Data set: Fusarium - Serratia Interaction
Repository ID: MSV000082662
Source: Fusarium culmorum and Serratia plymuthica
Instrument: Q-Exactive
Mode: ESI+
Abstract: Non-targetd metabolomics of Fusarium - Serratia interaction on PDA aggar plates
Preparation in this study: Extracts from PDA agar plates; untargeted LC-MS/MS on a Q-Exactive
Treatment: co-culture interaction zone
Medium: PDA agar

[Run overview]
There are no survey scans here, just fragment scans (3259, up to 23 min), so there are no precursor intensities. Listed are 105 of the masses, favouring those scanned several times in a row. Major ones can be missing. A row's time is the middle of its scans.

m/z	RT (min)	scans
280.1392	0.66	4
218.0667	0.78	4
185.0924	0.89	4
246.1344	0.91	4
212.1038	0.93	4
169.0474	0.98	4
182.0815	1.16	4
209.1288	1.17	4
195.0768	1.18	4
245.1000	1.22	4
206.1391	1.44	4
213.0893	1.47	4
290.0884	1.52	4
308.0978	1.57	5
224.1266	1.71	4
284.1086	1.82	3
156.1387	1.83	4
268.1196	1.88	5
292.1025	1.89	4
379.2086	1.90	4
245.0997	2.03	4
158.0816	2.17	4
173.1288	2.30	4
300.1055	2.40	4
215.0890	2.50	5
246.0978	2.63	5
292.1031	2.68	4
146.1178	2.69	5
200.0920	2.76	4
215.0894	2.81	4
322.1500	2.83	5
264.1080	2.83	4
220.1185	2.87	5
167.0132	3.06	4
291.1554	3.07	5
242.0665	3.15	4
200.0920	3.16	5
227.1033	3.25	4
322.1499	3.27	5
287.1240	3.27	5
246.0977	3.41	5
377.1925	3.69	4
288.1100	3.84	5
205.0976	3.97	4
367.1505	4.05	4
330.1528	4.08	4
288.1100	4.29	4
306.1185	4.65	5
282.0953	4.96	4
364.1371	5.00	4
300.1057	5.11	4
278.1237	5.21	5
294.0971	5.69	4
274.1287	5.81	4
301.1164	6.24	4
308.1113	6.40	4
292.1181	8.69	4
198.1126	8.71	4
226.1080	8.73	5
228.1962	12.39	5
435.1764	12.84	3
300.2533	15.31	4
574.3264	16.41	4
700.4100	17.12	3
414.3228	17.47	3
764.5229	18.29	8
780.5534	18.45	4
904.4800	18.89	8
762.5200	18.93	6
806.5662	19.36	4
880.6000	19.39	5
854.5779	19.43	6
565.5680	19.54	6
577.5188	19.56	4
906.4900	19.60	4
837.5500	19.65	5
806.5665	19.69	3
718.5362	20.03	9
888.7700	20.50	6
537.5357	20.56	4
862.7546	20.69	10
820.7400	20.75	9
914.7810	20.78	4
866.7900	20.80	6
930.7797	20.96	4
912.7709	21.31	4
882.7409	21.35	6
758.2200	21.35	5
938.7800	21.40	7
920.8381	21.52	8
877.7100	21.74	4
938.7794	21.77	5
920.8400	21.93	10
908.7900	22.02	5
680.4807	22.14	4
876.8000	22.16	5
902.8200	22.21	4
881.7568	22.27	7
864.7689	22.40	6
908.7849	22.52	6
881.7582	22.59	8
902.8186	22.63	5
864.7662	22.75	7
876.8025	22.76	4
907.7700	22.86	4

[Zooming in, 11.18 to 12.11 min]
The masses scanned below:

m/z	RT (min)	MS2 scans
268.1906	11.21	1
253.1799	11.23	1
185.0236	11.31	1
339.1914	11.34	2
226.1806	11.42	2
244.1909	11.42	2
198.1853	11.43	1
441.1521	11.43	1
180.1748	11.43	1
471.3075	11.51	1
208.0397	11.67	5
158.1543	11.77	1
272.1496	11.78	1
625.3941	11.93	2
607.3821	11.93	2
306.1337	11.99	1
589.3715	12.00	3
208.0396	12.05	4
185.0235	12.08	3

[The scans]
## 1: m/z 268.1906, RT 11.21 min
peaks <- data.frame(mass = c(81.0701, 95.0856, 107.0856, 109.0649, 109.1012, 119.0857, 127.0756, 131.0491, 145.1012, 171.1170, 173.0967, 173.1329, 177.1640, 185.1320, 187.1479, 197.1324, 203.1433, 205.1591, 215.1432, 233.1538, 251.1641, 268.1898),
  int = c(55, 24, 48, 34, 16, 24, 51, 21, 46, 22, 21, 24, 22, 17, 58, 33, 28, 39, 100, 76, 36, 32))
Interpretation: C15H26NO3+; most likely C15H22O3 as [M+NH4]+. No structure assigned.
Peak assignments: 81.0701: C6H9+; 95.0856: C7H11+; 107.0856: C8H11+; 109.0649: C7H9O+; 109.1012: C8H13+; 119.0857: C9H11+; 127.0756: C7H11O2+; 131.0491: C9H7O+; 145.1012: C11H13+; 171.1170: C13H15+; 173.0967: C12H13O+; 173.1329: C13H17+; 177.1640: C13H21+ (loss of C2H5NO3); 185.1320: C14H17+; 187.1479: C14H19+; 197.1324: C15H17+; 203.1433: C14H19O+; 205.1591: C14H21O+ (loss of CH5NO2); 215.1432: C15H19O+ (loss of 2 H2O + NH3); 233.1538: C15H21O2+ (loss of H2O + NH3); 251.1641: C15H23O3+ (loss of NH3); 268.1898: C15H26NO3+ precursor

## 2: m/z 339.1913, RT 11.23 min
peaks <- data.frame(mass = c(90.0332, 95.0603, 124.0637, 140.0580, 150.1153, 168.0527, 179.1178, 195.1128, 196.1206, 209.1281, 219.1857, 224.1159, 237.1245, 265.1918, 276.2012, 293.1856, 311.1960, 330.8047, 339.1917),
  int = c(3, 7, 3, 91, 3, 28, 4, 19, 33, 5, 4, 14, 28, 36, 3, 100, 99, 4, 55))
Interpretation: C17H27N2O5+; most likely C17H26N2O5 as [M+H]+. No structure assigned.
Peak assignments: 95.0603: C5H7N2+; 140.0580: C6H8N2O2+•; 168.0527: C7H8N2O3+•; 179.1178: C10H15N2O+; 195.1128: C10H15N2O2+; 196.1206: C10H16N2O2+•; 209.1281: C11H17N2O2+; 219.1857: C14H23N2+; 224.1159: C11H16N2O3+•; 237.1245: C12H17N2O3+; 265.1918: C15H25N2O2+ (loss of C2H2O3); 293.1856: C16H25N2O3+ (loss of CH2O2); 311.1960: C16H27N2O4+ (loss of CO); 339.1917: C17H27N2O5+ precursor

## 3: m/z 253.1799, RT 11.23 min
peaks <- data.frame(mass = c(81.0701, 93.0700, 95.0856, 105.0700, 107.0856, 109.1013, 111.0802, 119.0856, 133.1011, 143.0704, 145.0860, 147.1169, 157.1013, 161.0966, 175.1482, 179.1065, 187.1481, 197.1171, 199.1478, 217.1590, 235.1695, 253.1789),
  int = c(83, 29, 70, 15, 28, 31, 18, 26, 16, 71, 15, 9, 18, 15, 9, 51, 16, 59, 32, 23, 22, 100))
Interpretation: C15H25O3+; most likely C15H24O3 as [M+H]+. No structure assigned.
Peak assignments: 81.0701: C6H9+; 93.0700: C7H9+; 95.0856: C7H11+; 105.0700: C8H9+; 107.0856: C8H11+; 109.1013: C8H13+; 111.0802: C7H11O+; 119.0856: C9H11+; 133.1011: C10H13+; 143.0704: C7H11O3+; 145.0860: C7H13O3+; 147.1169: C11H15+; 157.1013: C12H13+; 175.1482: C13H19+ (loss of C2H6O3); 179.1065: C11H15O2+ (loss of C4H10O); 187.1481: C14H19+; 197.1171: C11H17O3+ (loss of C4H8); 199.1478: C15H19+ (loss of 3 H2O); 217.1590: C15H21O+ (loss of 2 H2O); 235.1695: C15H23O2+ (loss of H2O); 253.1789: C15H25O3+ precursor

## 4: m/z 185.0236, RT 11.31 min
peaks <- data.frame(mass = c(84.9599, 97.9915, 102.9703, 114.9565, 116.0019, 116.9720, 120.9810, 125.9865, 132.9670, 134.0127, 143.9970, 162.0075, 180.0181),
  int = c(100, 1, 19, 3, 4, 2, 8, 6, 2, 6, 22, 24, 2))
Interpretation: Probably not a sample metabolite as such: calcium adduct ion, CaC5H9N2O3+.

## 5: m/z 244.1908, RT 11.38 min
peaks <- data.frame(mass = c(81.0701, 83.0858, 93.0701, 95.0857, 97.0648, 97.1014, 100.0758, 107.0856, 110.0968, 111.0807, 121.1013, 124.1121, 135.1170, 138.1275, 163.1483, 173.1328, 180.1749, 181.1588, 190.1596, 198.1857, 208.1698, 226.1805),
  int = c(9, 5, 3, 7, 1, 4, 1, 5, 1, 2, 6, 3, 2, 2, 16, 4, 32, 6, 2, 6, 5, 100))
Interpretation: C13H26NO3+; most likely C13H25NO3 as [M+H]+. No structure assigned. Likely class: Fatty Acyls.
Peak assignments: 81.0701: C6H9+; 83.0858: C6H11+; 95.0857: C7H11+; 97.1014: C7H13+; 107.0856: C8H11+; 121.1013: C9H13+; 163.1483: C12H19+; 180.1749: C12H22N+ (loss of CH2O2 + H2O); 181.1588: C12H21O+ (loss of CH5NO2); 198.1857: C12H24NO+ (loss of CH2O2); 208.1698: C13H22NO+ (loss of 2 H2O); 226.1805: C13H24NO2+ (loss of H2O)
Ranked candidates for C13H25NO3 [M+H]+: 13-amino-13-oxotridecanoic acid, NC(=O)CCCCCCCCCCCC(=O)O (in silico) (0.21); not listed (0.79)

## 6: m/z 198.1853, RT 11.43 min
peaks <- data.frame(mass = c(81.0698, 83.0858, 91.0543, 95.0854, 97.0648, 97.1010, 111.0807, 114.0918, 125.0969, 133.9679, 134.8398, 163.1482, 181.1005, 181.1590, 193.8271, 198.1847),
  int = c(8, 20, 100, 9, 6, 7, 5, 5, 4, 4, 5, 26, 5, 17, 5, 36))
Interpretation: Composition C12H24NO+; not identified further.
Peak assignments: 81.0698: C6H9+; 83.0858: C6H11+; 91.0543: C7H7+; 95.0854: C7H11+; 97.0648: C6H9O+; 97.1010: C7H13+; 111.0807: C7H11O+ (loss of C5H13N); 114.0918: C6H12NO+ (loss of C6H12); 125.0969: C8H13O+ (loss of C4H11N); 163.1482: C12H19+ (loss of H2O + NH3); 181.1590: C12H21O+ (loss of NH3); 198.1847: C12H24NO+ precursor

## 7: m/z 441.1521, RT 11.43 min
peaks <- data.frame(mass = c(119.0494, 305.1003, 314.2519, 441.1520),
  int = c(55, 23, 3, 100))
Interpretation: C22H26NaO8+; most likely C22H26O8 as [M+Na]+. No structure assigned.
Peak assignments: 119.0494: C8H7O+; 441.1520: C22H26NaO8+ precursor

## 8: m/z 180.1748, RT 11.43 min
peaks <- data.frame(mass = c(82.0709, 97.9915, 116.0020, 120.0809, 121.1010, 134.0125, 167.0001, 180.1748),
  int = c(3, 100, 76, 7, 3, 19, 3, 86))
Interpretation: Ion formula probably C12H22N+. Possibly formed in the source. Much of the strong signal is not assigned to this ion.

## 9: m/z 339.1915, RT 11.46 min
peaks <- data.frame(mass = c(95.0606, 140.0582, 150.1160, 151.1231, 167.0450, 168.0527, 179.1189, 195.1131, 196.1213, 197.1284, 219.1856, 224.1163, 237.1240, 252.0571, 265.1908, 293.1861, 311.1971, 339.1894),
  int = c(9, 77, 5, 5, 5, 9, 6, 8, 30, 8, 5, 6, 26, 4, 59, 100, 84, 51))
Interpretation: C17H27N2O5+; most likely C17H26N2O5 as [M+H]+. No structure assigned. Likely class: Carboxylic acids and derivatives.
Peak assignments: 95.0606: C5H7N2+; 140.0582: C6H8N2O2+•; 151.1231: C9H15N2+; 167.0450: C7H7N2O3+; 179.1189: C10H15N2O+; 195.1131: C10H15N2O2+; 196.1213: C10H16N2O2+•; 197.1284: C10H17N2O2+; 219.1856: C14H23N2+; 237.1240: C12H17N2O3+; 265.1908: C15H25N2O2+ (loss of C2H2O3); 293.1861: C16H25N2O3+ (loss of CH2O2); 311.1971: C16H27N2O4+ (loss of CO); 339.1894: C17H27N2O5+ precursor

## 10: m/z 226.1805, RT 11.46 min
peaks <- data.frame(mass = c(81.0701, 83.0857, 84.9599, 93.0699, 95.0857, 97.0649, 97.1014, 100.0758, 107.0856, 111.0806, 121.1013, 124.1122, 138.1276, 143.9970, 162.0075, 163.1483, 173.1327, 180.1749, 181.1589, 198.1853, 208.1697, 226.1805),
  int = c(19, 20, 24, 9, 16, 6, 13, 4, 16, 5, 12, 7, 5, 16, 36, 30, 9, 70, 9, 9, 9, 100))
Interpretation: Comes out with scan 5, and together they fit one molecule, C13H25NO3, as [M+H]+ there and [M+H-H2O]+ here. That would make the ion C13H24NO2+.
Peak assignments: 81.0701: C6H9+; 83.0857: C6H11+; 93.0699: C7H9+; 95.0857: C7H11+; 97.0649: C6H9O+; 97.1014: C7H13+; 100.0758: C5H10NO+; 107.0856: C8H11+; 111.0806: C7H11O+; 121.1013: C9H13+; 124.1122: C8H14N+; 138.1276: C9H16N+ (loss of C4H8O2); 163.1483: C12H19+ (loss of CH5NO2); 173.1327: C13H17+ (loss of 2 H2O + NH3); 180.1749: C12H22N+ (loss of CH2O2); 181.1589: C12H21O+ (loss of CH3NO); 198.1853: C12H24NO+ (loss of CO); 208.1697: C13H22NO+ (loss of H2O); 226.1805: C13H24NO2+ precursor

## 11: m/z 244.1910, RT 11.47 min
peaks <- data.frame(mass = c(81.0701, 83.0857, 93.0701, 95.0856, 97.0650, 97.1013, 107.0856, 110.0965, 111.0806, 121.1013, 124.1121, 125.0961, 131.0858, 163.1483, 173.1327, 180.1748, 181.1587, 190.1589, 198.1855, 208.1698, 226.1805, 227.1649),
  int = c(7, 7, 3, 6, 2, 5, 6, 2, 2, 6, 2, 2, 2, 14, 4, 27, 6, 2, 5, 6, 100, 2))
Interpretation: C13H26NO3+; most likely C13H25NO3 as [M+H]+. No structure assigned.
Peak assignments: 81.0701: C6H9+; 83.0857: C6H11+; 95.0856: C7H11+; 97.1013: C7H13+; 107.0856: C8H11+; 121.1013: C9H13+; 163.1483: C12H19+; 173.1327: C13H17+; 180.1748: C12H22N+ (loss of CH2O2 + H2O); 181.1587: C12H21O+ (loss of CH5NO2); 198.1855: C12H24NO+ (loss of CH2O2); 208.1698: C13H22NO+ (loss of 2 H2O); 226.1805: C13H24NO2+ (loss of H2O)
Ranked candidates for C13H25NO3 [M+H]+: 13-amino-13-oxotridecanoic acid, NC(=O)CCCCCCCCCCCC(=O)O (in silico) (0.21); not listed (0.79)

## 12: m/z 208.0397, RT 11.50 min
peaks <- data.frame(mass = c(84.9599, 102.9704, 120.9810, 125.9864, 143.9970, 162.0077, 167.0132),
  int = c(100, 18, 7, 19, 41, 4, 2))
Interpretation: Probably not a sample metabolite as such: calcium adduct ion, CaC7H10N3O2+.

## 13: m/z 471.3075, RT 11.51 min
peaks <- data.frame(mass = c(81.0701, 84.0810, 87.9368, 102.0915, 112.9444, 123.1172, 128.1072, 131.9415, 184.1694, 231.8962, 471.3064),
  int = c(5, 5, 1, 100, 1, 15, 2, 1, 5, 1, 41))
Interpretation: Ion formula probably C24H43N2O7+.
Peak assignments: 81.0701: C6H9+; 84.0810: C5H10N+; 102.0915: C5H12NO+; 123.1172: C9H15+; 184.1694: C11H22NO+; 471.3064: C24H43N2O7+ precursor

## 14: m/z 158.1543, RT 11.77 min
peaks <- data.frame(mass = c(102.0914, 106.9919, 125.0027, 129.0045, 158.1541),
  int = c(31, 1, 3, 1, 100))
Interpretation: C9H20NO+; most likely C9H19NO as [M+H]+. No structure assigned.
Peak assignments: 102.0914: C5H12NO+ (loss of C4H8); 158.1541: C9H20NO+ precursor

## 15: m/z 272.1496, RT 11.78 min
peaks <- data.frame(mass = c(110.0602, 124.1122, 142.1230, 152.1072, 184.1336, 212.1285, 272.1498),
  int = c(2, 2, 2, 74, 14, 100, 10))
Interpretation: C13H22NO5+; most likely C13H21NO5 as [M+H]+. No structure assigned. Likely class: Carboxylic acids and derivatives.
Peak assignments: 152.1072: C9H14NO+; 184.1336: C10H18NO2+ (loss of C3H4O3); 212.1285: C11H18NO3+ (loss of C2H4O2); 272.1498: C13H22NO5+ precursor

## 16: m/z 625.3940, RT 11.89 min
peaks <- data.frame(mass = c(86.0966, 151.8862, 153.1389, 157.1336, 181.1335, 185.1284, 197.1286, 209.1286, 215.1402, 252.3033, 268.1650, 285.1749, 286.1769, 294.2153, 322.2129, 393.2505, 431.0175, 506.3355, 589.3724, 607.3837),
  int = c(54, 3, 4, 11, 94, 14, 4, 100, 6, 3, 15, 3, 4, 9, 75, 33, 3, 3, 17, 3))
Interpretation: Ion formula probably C30H53N6O8+.
Peak assignments: 86.0966: C5H12N+; 157.1336: C8H17N2O+; 181.1335: C10H17N2O+; 185.1284: C9H17N2O2+; 197.1286: C10H17N2O2+; 209.1286: C11H17N2O2+; 215.1402: C10H19N2O3+; 268.1650: C13H22N3O3+; 322.2129: C17H28N3O3+; 589.3724: C30H49N6O6+ (loss of 2 H2O)

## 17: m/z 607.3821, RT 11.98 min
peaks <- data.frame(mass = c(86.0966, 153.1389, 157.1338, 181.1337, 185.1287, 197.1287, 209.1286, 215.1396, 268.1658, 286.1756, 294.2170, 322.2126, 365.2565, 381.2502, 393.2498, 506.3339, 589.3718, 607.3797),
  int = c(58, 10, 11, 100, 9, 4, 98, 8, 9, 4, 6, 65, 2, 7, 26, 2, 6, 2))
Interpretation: Ion formula probably C30H51N6O7+.
Peak assignments: 86.0966: C5H12N+; 153.1389: C9H17N2+; 157.1338: C8H17N2O+; 181.1337: C10H17N2O+; 185.1287: C9H17N2O2+; 197.1287: C10H17N2O2+; 209.1286: C11H17N2O2+; 215.1396: C10H19N2O3+; 268.1658: C13H22N3O3+; 294.2170: C16H28N3O2+; 322.2126: C17H28N3O3+; 381.2502: C19H33N4O4+; 393.2498: C20H33N4O4+; 589.3718: C30H49N6O6+ (loss of H2O); 607.3797: C30H51N6O7+ precursor
Ranked candidates for C30H50N6O7 [M+H]+: fusahexin, CC(C)CC1NC(=O)C(C)NC(=O)C(CC(C)C)NC(=O)C(CC(C)C)NC(=O)C2CCC3OC(C)C(NC1=O)C(=O)N32 (0.10); CCC(C)C1NC(=O)C2CC=CN2C(=O)C(C(C)O)NC(=O)C(CC(C)C)NC(=O)C(C)NC(=O)C(CC(C)C)NC1=O (in silico) (0.07); not listed (0.83)

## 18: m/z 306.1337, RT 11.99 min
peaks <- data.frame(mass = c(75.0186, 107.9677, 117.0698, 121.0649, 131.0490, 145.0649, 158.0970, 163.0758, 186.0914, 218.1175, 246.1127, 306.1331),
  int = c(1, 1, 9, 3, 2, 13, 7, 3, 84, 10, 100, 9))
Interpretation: C16H20NO5+; most likely C16H19NO5 as [M+H]+. No structure assigned. Likely class: Carboxylic acids and derivatives.
Peak assignments: 117.0698: C9H9+; 145.0649: C10H9O+; 158.0970: C11H12N+; 186.0914: C12H12NO+; 218.1175: C13H16NO2+ (loss of C3H4O3); 246.1127: C14H16NO3+ (loss of C2H4O2); 306.1331: C16H20NO5+ precursor
Ranked candidates for C16H19NO5 [M+H]+: COC(=O)C1CCC(=O)N1C(Cc1ccccc1)C(=O)OC (in silico) (0.11); not listed (0.89)

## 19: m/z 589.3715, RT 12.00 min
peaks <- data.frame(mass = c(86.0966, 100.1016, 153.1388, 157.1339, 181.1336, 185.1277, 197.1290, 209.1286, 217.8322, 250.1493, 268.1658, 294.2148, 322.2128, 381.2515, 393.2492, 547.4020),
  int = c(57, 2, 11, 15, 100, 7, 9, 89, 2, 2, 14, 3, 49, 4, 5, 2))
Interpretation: Ion formula probably C30H49N6O6+.
Peak assignments: 86.0966: C5H12N+; 153.1388: C9H17N2+; 157.1339: C8H17N2O+; 181.1336: C10H17N2O+; 185.1277: C9H17N2O2+; 197.1290: C10H17N2O2+; 209.1286: C11H17N2O2+; 268.1658: C13H22N3O3+; 322.2128: C17H28N3O3+; 393.2492: C20H33N4O4+

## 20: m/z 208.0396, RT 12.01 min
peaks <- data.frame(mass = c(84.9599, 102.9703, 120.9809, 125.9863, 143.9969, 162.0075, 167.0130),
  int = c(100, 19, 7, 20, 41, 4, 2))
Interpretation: Probably not a sample metabolite as such: calcium adduct ion, CaC7H10N3O2+.

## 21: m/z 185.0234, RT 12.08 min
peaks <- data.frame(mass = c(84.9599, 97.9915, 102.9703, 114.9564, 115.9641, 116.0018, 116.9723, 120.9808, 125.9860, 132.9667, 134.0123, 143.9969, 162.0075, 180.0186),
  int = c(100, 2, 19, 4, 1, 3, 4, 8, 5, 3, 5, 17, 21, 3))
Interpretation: Probably not a sample metabolite as such: calcium adduct ion, CaC5H9N2O3+.

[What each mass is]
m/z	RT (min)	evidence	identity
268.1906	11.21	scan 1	probably C15H22O3 [M+NH4]+
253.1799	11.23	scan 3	probably C15H24O3 [M+H]+
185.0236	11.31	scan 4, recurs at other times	probably a calcium adduct ion (perhaps background, or a peak's tail)
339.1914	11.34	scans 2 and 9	probably C17H26N2O5 [M+H]+
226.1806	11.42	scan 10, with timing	probably [M+H-H2O]+ of the molecule that gives 244.1909 (C13H25NO3)
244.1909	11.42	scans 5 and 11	probably C13H25NO3 [M+H]+
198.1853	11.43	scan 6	C12H24NO+
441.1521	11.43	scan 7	probably C22H26O8 [M+Na]+
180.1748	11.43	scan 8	tentatively C12H22N+ (the spectrum may be mixed)
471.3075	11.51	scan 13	tentatively C24H43N2O7+
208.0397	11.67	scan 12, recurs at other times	probably a calcium adduct ion (perhaps background, or a peak's tail)
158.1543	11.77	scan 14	probably C9H19NO [M+H]+
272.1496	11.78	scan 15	probably C13H21NO5 [M+H]+
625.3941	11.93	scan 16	tentatively C30H53N6O8+
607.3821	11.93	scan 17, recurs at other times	tentatively C30H51N6O7+ (perhaps background, or a peak's tail)
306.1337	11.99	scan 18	probably C16H19NO5 [M+H]+
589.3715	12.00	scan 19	tentatively C30H49N6O6+
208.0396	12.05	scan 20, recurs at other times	probably a calcium adduct ion (perhaps background, or a peak's tail)
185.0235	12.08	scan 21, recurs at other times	probably a calcium adduct ion (perhaps background, or a peak's tail)

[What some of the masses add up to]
- At 11.42 min, 2 masses probably come from one molecule, C13H25NO3: 244.1909 [M+H]+ and 226.1806 [M+H-H2O]+.